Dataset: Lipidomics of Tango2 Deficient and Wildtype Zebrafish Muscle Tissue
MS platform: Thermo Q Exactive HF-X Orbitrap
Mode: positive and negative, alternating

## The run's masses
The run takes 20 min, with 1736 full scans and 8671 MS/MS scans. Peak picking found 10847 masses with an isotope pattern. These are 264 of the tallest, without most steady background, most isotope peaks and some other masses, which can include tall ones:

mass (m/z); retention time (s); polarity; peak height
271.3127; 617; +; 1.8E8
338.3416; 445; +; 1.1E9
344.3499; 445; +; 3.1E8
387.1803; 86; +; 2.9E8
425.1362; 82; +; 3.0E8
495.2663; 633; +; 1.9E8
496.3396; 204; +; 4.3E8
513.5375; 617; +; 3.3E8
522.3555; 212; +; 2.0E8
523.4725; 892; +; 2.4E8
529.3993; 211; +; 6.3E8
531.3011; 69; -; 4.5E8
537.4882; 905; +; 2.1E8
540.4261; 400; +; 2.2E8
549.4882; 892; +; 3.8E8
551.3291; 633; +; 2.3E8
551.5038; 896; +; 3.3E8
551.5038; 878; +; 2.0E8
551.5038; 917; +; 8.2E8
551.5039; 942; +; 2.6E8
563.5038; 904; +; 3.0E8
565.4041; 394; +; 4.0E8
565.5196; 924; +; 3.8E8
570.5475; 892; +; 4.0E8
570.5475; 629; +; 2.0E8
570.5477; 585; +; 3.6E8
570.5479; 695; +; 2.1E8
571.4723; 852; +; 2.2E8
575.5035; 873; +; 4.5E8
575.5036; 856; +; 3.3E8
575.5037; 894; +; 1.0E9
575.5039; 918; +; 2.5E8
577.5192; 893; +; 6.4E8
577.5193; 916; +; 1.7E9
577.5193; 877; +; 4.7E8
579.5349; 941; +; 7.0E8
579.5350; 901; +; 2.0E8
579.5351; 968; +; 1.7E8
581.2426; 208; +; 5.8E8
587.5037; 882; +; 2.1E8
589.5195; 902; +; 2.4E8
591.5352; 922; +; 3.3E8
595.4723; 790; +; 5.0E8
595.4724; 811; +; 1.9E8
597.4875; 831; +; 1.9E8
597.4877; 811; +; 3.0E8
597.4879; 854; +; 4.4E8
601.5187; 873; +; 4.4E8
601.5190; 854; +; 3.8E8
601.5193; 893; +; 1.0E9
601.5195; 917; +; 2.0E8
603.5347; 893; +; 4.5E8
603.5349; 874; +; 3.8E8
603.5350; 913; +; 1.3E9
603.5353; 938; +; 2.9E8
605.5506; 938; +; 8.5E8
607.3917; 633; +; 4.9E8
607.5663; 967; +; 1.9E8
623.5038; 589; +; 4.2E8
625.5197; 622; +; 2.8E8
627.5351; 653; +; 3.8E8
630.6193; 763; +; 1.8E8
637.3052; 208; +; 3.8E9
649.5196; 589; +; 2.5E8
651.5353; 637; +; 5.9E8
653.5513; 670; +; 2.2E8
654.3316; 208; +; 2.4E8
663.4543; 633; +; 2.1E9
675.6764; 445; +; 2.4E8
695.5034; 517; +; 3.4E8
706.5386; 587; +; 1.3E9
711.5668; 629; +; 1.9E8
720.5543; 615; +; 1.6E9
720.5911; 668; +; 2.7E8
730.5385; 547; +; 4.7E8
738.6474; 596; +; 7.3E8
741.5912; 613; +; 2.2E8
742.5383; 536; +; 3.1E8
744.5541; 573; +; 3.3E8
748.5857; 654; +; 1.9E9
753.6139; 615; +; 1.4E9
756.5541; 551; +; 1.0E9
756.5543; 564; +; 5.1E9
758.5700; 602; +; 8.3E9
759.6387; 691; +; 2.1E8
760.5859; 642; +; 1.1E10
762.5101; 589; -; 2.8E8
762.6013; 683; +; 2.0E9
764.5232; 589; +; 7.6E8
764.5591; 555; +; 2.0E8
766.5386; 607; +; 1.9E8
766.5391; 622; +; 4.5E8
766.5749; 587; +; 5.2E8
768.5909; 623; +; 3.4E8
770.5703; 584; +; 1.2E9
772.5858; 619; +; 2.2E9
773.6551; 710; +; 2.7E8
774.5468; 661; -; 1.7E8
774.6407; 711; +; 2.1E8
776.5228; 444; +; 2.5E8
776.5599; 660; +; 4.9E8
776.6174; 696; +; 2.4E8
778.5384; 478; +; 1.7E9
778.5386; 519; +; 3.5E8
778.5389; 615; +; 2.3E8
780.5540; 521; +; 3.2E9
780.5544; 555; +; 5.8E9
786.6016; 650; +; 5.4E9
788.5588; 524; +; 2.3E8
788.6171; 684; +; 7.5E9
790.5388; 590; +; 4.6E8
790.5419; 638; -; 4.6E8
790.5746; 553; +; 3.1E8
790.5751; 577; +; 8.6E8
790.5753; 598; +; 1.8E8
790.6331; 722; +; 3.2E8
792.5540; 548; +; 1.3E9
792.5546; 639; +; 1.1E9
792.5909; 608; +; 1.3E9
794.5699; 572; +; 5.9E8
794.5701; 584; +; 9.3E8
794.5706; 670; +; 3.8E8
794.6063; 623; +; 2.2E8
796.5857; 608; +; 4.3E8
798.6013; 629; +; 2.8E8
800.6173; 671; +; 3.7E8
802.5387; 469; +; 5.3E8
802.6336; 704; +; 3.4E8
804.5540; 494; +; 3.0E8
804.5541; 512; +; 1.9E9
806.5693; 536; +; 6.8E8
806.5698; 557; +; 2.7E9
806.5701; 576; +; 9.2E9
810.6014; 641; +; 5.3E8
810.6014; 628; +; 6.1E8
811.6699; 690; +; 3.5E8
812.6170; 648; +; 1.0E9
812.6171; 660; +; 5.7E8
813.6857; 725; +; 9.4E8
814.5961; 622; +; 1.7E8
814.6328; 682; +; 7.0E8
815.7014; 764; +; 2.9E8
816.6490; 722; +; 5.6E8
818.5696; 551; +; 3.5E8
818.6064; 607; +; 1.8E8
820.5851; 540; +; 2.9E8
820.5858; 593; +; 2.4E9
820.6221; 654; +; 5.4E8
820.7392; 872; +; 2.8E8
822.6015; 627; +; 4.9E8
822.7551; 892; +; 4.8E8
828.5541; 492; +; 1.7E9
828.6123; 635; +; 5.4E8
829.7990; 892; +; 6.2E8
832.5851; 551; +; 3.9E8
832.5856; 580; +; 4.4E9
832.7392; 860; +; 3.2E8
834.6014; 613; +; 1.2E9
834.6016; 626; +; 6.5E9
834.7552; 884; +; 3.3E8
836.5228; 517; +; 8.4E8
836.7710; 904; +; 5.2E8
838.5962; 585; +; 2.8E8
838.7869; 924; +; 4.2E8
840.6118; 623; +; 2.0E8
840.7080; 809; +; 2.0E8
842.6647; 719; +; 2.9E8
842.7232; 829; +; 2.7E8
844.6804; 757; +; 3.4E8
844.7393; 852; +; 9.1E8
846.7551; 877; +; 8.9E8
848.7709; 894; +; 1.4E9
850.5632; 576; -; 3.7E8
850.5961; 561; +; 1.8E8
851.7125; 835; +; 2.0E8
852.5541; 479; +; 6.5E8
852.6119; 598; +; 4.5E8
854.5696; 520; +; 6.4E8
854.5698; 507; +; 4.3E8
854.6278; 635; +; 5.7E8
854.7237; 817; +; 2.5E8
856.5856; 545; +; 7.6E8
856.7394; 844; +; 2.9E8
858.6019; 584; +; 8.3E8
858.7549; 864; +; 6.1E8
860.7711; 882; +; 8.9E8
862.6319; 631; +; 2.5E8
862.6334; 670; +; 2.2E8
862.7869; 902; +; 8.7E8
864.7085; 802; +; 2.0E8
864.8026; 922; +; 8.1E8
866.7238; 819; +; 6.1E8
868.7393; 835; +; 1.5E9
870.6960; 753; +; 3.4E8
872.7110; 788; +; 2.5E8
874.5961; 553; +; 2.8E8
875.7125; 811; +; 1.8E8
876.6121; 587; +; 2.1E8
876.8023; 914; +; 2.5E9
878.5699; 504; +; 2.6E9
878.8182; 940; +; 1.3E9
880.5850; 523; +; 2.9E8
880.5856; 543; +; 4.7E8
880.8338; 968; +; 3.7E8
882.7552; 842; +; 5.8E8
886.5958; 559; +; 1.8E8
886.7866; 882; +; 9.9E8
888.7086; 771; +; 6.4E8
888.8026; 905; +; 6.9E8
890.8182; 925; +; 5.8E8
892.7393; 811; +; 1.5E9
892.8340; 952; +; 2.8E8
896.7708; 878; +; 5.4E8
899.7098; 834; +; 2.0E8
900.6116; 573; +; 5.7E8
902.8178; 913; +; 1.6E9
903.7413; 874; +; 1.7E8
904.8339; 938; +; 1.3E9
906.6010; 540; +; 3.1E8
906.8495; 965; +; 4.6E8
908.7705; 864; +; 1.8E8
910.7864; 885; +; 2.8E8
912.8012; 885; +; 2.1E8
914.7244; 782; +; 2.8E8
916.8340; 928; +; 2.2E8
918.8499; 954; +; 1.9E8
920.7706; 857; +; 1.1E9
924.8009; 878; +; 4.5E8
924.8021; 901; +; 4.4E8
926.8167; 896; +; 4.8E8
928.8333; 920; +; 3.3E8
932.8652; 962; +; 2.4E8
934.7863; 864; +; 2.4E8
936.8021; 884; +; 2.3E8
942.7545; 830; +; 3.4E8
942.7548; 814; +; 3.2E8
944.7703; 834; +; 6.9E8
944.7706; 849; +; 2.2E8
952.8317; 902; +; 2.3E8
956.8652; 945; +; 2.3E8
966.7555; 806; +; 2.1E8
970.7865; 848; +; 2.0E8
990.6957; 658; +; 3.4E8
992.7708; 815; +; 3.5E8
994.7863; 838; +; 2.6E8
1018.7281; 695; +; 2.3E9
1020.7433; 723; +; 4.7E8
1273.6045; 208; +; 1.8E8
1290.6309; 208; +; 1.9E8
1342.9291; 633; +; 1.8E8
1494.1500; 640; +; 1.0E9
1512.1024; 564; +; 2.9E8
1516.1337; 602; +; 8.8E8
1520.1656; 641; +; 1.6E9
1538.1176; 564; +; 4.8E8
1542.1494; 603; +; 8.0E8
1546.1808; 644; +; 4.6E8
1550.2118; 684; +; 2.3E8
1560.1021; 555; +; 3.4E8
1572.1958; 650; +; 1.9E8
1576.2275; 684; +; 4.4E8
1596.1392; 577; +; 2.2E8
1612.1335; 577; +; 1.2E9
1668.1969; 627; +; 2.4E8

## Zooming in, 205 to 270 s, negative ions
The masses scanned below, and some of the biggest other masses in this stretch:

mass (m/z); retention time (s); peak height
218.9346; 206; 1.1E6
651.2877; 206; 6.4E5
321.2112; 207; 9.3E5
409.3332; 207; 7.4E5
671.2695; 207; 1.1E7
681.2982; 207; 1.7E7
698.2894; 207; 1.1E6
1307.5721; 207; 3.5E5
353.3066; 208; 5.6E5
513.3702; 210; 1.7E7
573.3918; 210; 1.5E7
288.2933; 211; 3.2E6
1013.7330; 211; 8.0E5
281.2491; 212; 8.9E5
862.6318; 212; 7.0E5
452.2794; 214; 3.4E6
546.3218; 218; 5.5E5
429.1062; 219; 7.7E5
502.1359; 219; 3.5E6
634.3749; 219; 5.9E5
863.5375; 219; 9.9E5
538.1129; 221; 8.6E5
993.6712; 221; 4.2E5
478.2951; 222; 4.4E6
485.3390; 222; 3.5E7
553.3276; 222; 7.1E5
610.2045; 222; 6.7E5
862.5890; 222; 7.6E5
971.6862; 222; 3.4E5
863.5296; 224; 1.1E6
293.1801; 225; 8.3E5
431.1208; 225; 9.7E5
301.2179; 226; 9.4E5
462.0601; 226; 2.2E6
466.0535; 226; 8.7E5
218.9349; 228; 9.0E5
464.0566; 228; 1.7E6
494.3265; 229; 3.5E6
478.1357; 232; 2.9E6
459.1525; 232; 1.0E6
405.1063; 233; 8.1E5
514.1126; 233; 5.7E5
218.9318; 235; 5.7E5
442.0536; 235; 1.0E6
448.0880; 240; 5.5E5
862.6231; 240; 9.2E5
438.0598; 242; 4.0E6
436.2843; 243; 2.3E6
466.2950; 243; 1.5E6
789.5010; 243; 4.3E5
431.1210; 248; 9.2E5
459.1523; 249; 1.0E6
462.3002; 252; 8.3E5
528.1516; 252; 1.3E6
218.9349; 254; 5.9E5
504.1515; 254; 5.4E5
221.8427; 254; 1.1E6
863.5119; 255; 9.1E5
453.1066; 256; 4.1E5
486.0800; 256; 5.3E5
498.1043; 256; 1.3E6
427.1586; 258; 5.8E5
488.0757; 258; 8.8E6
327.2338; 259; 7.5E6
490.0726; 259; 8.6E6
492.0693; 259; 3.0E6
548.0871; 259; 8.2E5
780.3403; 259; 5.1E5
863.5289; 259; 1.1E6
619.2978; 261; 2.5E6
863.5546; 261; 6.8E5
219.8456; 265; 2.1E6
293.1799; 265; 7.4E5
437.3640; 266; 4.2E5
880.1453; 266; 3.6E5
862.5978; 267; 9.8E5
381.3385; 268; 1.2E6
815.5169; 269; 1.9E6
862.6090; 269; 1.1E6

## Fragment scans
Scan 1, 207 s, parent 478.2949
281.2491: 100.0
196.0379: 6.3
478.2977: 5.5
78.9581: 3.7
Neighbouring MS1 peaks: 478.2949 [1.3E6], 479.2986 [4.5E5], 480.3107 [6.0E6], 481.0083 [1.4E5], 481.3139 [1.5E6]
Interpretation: Assigned ions: 281.2491 C18H33O2-, 196.0379 C5H11NO5P-. LPE 18:1, C23H46NO7P, [M-H]-; lysophosphatidylethanolamine by its class-specific fragments.

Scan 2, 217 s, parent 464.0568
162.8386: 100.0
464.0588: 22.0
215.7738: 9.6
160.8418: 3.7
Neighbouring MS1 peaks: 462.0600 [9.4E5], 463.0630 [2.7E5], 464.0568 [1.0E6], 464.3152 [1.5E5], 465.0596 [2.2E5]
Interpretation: Likely inorganic or metal-containing ion. (p = 0.80)

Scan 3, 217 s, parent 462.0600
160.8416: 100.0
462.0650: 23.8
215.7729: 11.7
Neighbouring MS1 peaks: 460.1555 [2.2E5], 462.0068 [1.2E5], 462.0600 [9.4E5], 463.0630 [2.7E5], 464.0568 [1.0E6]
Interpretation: Likely inorganic or metal-containing ion. (p = 0.80)

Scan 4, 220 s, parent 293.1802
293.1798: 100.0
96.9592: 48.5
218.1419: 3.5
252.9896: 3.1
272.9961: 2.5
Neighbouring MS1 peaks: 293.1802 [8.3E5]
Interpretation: C14H29O4S-; most likely C14H30O4S as [M-H]-. No structure assigned.

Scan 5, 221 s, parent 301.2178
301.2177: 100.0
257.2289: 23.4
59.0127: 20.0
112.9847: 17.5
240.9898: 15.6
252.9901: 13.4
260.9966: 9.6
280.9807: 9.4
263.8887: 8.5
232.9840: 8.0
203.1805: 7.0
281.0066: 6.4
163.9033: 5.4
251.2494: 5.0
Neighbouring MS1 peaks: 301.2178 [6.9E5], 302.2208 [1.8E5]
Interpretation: Precursor loses CO2 to 257.2289. Peaks explained: 257.2289 C19H29-, 203.1805 C15H23-. Tentatively the lipid FA 20:5 (C20H30O2, [M-H]-).

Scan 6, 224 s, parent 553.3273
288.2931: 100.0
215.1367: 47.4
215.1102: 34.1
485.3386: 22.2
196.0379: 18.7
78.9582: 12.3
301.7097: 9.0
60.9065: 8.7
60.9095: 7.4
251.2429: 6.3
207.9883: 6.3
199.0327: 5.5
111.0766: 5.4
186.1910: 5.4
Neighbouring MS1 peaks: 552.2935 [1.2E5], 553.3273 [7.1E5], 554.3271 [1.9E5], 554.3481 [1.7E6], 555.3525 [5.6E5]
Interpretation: Candidate ion formulas, none certain: C24H49N4O8S- 0.23.

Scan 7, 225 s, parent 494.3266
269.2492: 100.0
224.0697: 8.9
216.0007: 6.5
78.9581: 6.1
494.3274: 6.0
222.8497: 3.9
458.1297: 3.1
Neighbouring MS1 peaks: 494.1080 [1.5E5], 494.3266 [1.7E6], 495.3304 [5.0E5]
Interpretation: Fragment formulas: 269.2492 C17H33O2-, 224.0697 C7H15NO5P-. C24H49NO7P-; most likely C24H50NO7P as [M-H]-. No structure assigned. (p = 0.90) Likely class: Glycerophospholipids.

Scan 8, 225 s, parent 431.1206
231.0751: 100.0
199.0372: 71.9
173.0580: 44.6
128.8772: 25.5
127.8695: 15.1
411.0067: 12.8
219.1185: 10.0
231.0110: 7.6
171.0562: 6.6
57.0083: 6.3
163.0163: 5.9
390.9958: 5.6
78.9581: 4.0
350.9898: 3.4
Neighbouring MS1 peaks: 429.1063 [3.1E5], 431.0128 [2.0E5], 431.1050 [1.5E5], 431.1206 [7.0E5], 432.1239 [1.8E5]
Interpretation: Candidate ion formulas, none certain: C19H19N4O8- 0.14.

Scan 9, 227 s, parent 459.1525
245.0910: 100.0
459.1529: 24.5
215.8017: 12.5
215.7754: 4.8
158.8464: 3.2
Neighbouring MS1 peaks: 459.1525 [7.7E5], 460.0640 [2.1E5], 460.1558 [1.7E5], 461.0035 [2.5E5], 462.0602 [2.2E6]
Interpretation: Candidate ion formulas, none certain: C21H23N4O8- 0.35.

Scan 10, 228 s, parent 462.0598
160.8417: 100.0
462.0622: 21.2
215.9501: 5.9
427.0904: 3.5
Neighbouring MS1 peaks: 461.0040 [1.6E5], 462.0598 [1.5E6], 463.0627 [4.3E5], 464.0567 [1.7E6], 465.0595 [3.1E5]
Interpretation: Likely inorganic or metal-containing ion. (p = 0.80)

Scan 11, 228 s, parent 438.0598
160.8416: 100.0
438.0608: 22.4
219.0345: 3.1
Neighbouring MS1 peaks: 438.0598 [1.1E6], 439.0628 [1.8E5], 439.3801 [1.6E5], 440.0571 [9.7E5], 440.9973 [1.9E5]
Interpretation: Likely inorganic or metal-containing ion. This scan alone may not settle the call. (p = 0.78)

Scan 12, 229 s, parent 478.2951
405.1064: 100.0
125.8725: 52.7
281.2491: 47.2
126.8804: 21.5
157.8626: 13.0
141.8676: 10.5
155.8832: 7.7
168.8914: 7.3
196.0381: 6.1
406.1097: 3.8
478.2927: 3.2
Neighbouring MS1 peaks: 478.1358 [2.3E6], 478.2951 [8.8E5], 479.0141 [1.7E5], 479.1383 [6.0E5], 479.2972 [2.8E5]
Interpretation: Fragments: 281.2491 C18H33O2-, 196.0381 C5H11NO5P-. The ion is C23H45NO7P-. Some main peaks are unassigned, so the spectrum may be mixed. The spectrum may be mixed.

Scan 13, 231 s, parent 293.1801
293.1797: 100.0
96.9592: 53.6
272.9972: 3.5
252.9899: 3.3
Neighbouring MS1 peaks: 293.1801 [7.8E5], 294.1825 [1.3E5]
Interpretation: C14H29O4S-; most likely C14H30O4S as [M-H]-. No structure assigned.

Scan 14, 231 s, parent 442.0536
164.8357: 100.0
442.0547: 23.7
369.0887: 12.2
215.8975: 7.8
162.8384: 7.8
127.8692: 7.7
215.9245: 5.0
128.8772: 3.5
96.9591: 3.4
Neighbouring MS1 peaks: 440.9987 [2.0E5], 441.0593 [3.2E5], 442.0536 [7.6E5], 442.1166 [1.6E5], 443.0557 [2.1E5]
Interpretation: Likely inorganic or metal-containing ion. (p = 0.80)

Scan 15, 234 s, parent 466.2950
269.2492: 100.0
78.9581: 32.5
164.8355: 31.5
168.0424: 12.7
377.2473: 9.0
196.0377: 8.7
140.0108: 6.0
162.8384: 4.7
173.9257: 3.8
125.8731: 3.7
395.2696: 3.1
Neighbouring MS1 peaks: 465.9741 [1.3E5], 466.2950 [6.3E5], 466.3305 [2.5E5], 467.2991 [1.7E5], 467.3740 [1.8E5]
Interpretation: Assigned product ions: 377.2473 C19H38O5P-, 269.2492 C17H33O2-. Lipid: LPE 17:0 (C22H46NO7P, [M-H]-). Branching and the place of the chain on the backbone are not determined.

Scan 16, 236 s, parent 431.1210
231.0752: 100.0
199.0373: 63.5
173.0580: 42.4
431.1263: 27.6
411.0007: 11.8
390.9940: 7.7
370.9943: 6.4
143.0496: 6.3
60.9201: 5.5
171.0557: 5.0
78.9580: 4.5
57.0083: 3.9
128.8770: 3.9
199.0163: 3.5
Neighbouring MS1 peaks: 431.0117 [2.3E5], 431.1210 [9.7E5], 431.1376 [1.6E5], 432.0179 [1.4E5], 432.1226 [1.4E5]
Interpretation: Candidate ion formulas, none certain: C19H19N4O8- 0.34.

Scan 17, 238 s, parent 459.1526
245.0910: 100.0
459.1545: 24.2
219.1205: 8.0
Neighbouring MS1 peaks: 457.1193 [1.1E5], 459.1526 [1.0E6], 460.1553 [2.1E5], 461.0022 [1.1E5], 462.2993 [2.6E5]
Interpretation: Not annotated.

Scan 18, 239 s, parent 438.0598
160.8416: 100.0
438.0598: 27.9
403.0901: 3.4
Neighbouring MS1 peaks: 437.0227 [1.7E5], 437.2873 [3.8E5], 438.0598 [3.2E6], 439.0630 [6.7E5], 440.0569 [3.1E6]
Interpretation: Likely inorganic or metal-containing ion. This scan alone may not settle the call. (p = 0.78)

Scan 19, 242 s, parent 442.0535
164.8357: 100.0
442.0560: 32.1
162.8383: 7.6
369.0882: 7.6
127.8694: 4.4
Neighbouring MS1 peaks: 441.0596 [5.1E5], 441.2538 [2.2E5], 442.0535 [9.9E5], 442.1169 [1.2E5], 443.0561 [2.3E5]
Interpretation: Likely inorganic or metal-containing ion. (p = 0.80)

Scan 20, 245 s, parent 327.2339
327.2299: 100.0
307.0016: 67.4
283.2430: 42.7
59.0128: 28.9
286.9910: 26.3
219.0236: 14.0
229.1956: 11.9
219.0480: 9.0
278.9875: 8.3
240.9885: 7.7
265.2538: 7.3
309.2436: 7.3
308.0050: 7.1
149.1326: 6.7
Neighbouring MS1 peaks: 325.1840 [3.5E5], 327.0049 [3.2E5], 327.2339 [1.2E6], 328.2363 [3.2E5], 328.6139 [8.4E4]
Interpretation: The ion is C22H31O2-.

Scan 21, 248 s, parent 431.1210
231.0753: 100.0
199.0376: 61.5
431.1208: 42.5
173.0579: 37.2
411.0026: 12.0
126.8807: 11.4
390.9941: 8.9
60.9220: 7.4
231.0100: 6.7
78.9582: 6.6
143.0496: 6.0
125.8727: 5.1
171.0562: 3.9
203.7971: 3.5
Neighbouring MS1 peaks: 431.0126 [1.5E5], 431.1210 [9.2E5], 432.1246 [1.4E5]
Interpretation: Small ions: 173.0579 C6H9N2O4-. Candidate ion formulas, none certain: C19H19N4O8- 0.33.

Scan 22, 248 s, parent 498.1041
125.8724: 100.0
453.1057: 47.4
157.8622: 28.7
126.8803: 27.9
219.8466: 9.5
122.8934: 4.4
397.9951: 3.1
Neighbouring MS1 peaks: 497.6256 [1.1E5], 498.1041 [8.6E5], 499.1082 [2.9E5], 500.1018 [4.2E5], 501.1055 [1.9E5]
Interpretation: Likely inorganic or metal-containing ion. (p = 0.80)

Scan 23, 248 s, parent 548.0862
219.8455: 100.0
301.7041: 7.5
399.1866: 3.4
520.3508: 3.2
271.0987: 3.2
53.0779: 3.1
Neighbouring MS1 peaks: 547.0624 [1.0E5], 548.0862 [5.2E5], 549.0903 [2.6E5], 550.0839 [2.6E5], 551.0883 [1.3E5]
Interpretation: Likely inorganic or metal-containing ion. (p = 0.65)

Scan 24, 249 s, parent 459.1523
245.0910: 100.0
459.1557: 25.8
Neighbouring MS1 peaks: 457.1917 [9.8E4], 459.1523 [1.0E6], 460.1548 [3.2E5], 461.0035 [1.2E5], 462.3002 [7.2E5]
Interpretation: Candidate ion formulas, none certain: C21H23N4O8- 0.36.

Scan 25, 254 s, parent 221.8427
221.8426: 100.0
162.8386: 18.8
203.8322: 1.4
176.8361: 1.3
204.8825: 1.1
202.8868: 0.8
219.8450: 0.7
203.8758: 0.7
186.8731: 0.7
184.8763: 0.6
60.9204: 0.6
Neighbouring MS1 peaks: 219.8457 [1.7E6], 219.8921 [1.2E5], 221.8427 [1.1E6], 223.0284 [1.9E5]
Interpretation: Likely inorganic or metal-containing ion. (p = 0.80)

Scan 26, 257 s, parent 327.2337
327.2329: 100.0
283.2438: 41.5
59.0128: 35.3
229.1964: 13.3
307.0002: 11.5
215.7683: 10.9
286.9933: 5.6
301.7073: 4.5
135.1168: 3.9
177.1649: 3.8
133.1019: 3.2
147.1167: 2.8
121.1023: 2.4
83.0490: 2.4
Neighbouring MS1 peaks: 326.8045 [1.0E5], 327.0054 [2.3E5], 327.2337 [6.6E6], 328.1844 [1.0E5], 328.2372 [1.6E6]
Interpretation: Precursor loses CO2 to 283.2438. The ion is C22H31O2-. This scan alone may not settle the call.

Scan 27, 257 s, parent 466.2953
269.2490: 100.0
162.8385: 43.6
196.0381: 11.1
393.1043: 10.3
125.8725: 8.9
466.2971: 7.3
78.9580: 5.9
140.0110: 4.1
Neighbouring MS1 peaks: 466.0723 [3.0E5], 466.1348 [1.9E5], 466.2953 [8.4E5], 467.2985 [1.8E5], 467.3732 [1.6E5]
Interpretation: Level 3: LPE 17:0 | C22H46NO7P | [M-H]-.

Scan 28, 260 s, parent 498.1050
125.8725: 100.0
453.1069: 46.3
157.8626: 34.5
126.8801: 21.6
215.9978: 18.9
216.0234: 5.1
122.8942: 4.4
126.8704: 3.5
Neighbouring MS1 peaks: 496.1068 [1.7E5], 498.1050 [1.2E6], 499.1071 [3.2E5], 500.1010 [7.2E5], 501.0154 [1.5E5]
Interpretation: Likely inorganic or metal-containing ion. (p = 0.80)

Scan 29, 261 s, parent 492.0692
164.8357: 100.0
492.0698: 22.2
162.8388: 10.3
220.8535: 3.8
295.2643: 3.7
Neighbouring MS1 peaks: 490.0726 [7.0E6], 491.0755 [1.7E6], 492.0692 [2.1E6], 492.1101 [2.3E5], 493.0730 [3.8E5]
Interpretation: Likely inorganic or metal-containing ion. (p = 0.80)

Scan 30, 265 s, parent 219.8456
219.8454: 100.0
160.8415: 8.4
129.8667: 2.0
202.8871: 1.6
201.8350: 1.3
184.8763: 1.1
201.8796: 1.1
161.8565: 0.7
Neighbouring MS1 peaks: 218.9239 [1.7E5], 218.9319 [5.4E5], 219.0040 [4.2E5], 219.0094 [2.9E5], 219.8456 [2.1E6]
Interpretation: Likely inorganic or metal-containing ion. (p = 0.80)

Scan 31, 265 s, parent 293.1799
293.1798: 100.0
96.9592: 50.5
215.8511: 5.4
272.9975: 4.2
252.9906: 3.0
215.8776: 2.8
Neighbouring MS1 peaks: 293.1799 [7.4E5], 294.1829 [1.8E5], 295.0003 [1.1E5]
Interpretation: C14H29O4S-; most likely C14H30O4S as [M-H]-. No structure assigned.

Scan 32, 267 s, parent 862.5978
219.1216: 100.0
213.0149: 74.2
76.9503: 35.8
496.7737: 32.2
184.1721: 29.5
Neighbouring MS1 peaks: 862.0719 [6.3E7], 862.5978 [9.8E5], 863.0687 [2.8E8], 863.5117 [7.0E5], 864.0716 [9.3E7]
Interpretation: Best ion formula, uncertain: C49H85NO9P-. The spectrum may be mixed.

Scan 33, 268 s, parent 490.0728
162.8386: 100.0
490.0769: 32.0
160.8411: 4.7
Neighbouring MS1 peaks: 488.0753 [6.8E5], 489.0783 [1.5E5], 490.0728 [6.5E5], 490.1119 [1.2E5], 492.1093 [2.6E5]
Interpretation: Likely inorganic or metal-containing ion. (p = 0.80)

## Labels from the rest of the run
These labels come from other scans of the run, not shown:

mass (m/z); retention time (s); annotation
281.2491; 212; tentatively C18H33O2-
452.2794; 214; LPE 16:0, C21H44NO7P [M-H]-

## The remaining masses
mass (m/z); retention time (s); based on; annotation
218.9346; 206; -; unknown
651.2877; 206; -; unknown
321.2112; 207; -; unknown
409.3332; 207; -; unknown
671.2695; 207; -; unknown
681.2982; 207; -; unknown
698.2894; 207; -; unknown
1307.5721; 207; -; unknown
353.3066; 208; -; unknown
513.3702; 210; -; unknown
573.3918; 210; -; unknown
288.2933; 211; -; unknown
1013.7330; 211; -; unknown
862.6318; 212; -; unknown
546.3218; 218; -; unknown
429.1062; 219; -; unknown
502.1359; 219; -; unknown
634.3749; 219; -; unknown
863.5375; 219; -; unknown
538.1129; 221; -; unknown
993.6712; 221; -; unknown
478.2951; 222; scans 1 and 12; LPE 18:1, C23H46NO7P [M-H]-
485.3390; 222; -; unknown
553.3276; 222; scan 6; unknown
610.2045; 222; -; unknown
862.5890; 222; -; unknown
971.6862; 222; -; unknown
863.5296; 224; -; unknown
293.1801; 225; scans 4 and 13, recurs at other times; probably C14H30O4S [M-H]- (perhaps background, or a peak's tail)
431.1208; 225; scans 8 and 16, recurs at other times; unknown (perhaps background, or a peak's tail)
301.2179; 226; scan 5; tentatively FA 20:5, C20H30O2 [M-H]-
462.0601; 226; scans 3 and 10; probably an inorganic or metal-containing ion
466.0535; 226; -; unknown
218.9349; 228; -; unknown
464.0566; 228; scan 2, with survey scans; probably an isotope peak of 462.0601
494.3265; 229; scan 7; probably C24H50NO7P [M-H]-
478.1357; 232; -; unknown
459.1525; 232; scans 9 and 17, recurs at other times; unknown (perhaps background, or a peak's tail)
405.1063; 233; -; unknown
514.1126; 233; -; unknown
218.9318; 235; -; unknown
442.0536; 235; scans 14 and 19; probably an inorganic or metal-containing ion
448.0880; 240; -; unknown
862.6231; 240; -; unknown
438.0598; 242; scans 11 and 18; probably an inorganic or metal-containing ion
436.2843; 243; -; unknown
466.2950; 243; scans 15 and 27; LPE 17:0, C22H46NO7P [M-H]-
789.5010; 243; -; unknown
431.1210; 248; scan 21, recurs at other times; unknown (perhaps background, or a peak's tail)
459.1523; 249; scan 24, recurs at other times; unknown (perhaps background, or a peak's tail)
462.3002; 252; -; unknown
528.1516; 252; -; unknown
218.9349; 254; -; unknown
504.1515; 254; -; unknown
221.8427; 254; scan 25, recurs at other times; probably an inorganic or metal-containing ion (perhaps background, or a peak's tail)
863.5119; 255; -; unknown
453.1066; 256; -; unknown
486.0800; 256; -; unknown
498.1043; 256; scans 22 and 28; probably an inorganic or metal-containing ion
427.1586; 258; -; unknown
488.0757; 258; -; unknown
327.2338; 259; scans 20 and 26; probably C22H31O2-
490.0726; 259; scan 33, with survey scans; probably an isotope peak of 488.0757
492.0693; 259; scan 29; probably an inorganic or metal-containing ion
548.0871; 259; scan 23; probably an inorganic or metal-containing ion
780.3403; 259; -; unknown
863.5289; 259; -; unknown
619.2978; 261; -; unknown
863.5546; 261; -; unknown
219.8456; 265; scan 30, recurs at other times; probably an inorganic or metal-containing ion (perhaps background, or a peak's tail)
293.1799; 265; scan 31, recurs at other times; probably C14H30O4S [M-H]- (perhaps background, or a peak's tail)
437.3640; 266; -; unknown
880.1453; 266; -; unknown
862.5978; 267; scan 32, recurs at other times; tentatively C49H85NO9P- (the spectrum may be mixed) (perhaps background, or a peak's tail)
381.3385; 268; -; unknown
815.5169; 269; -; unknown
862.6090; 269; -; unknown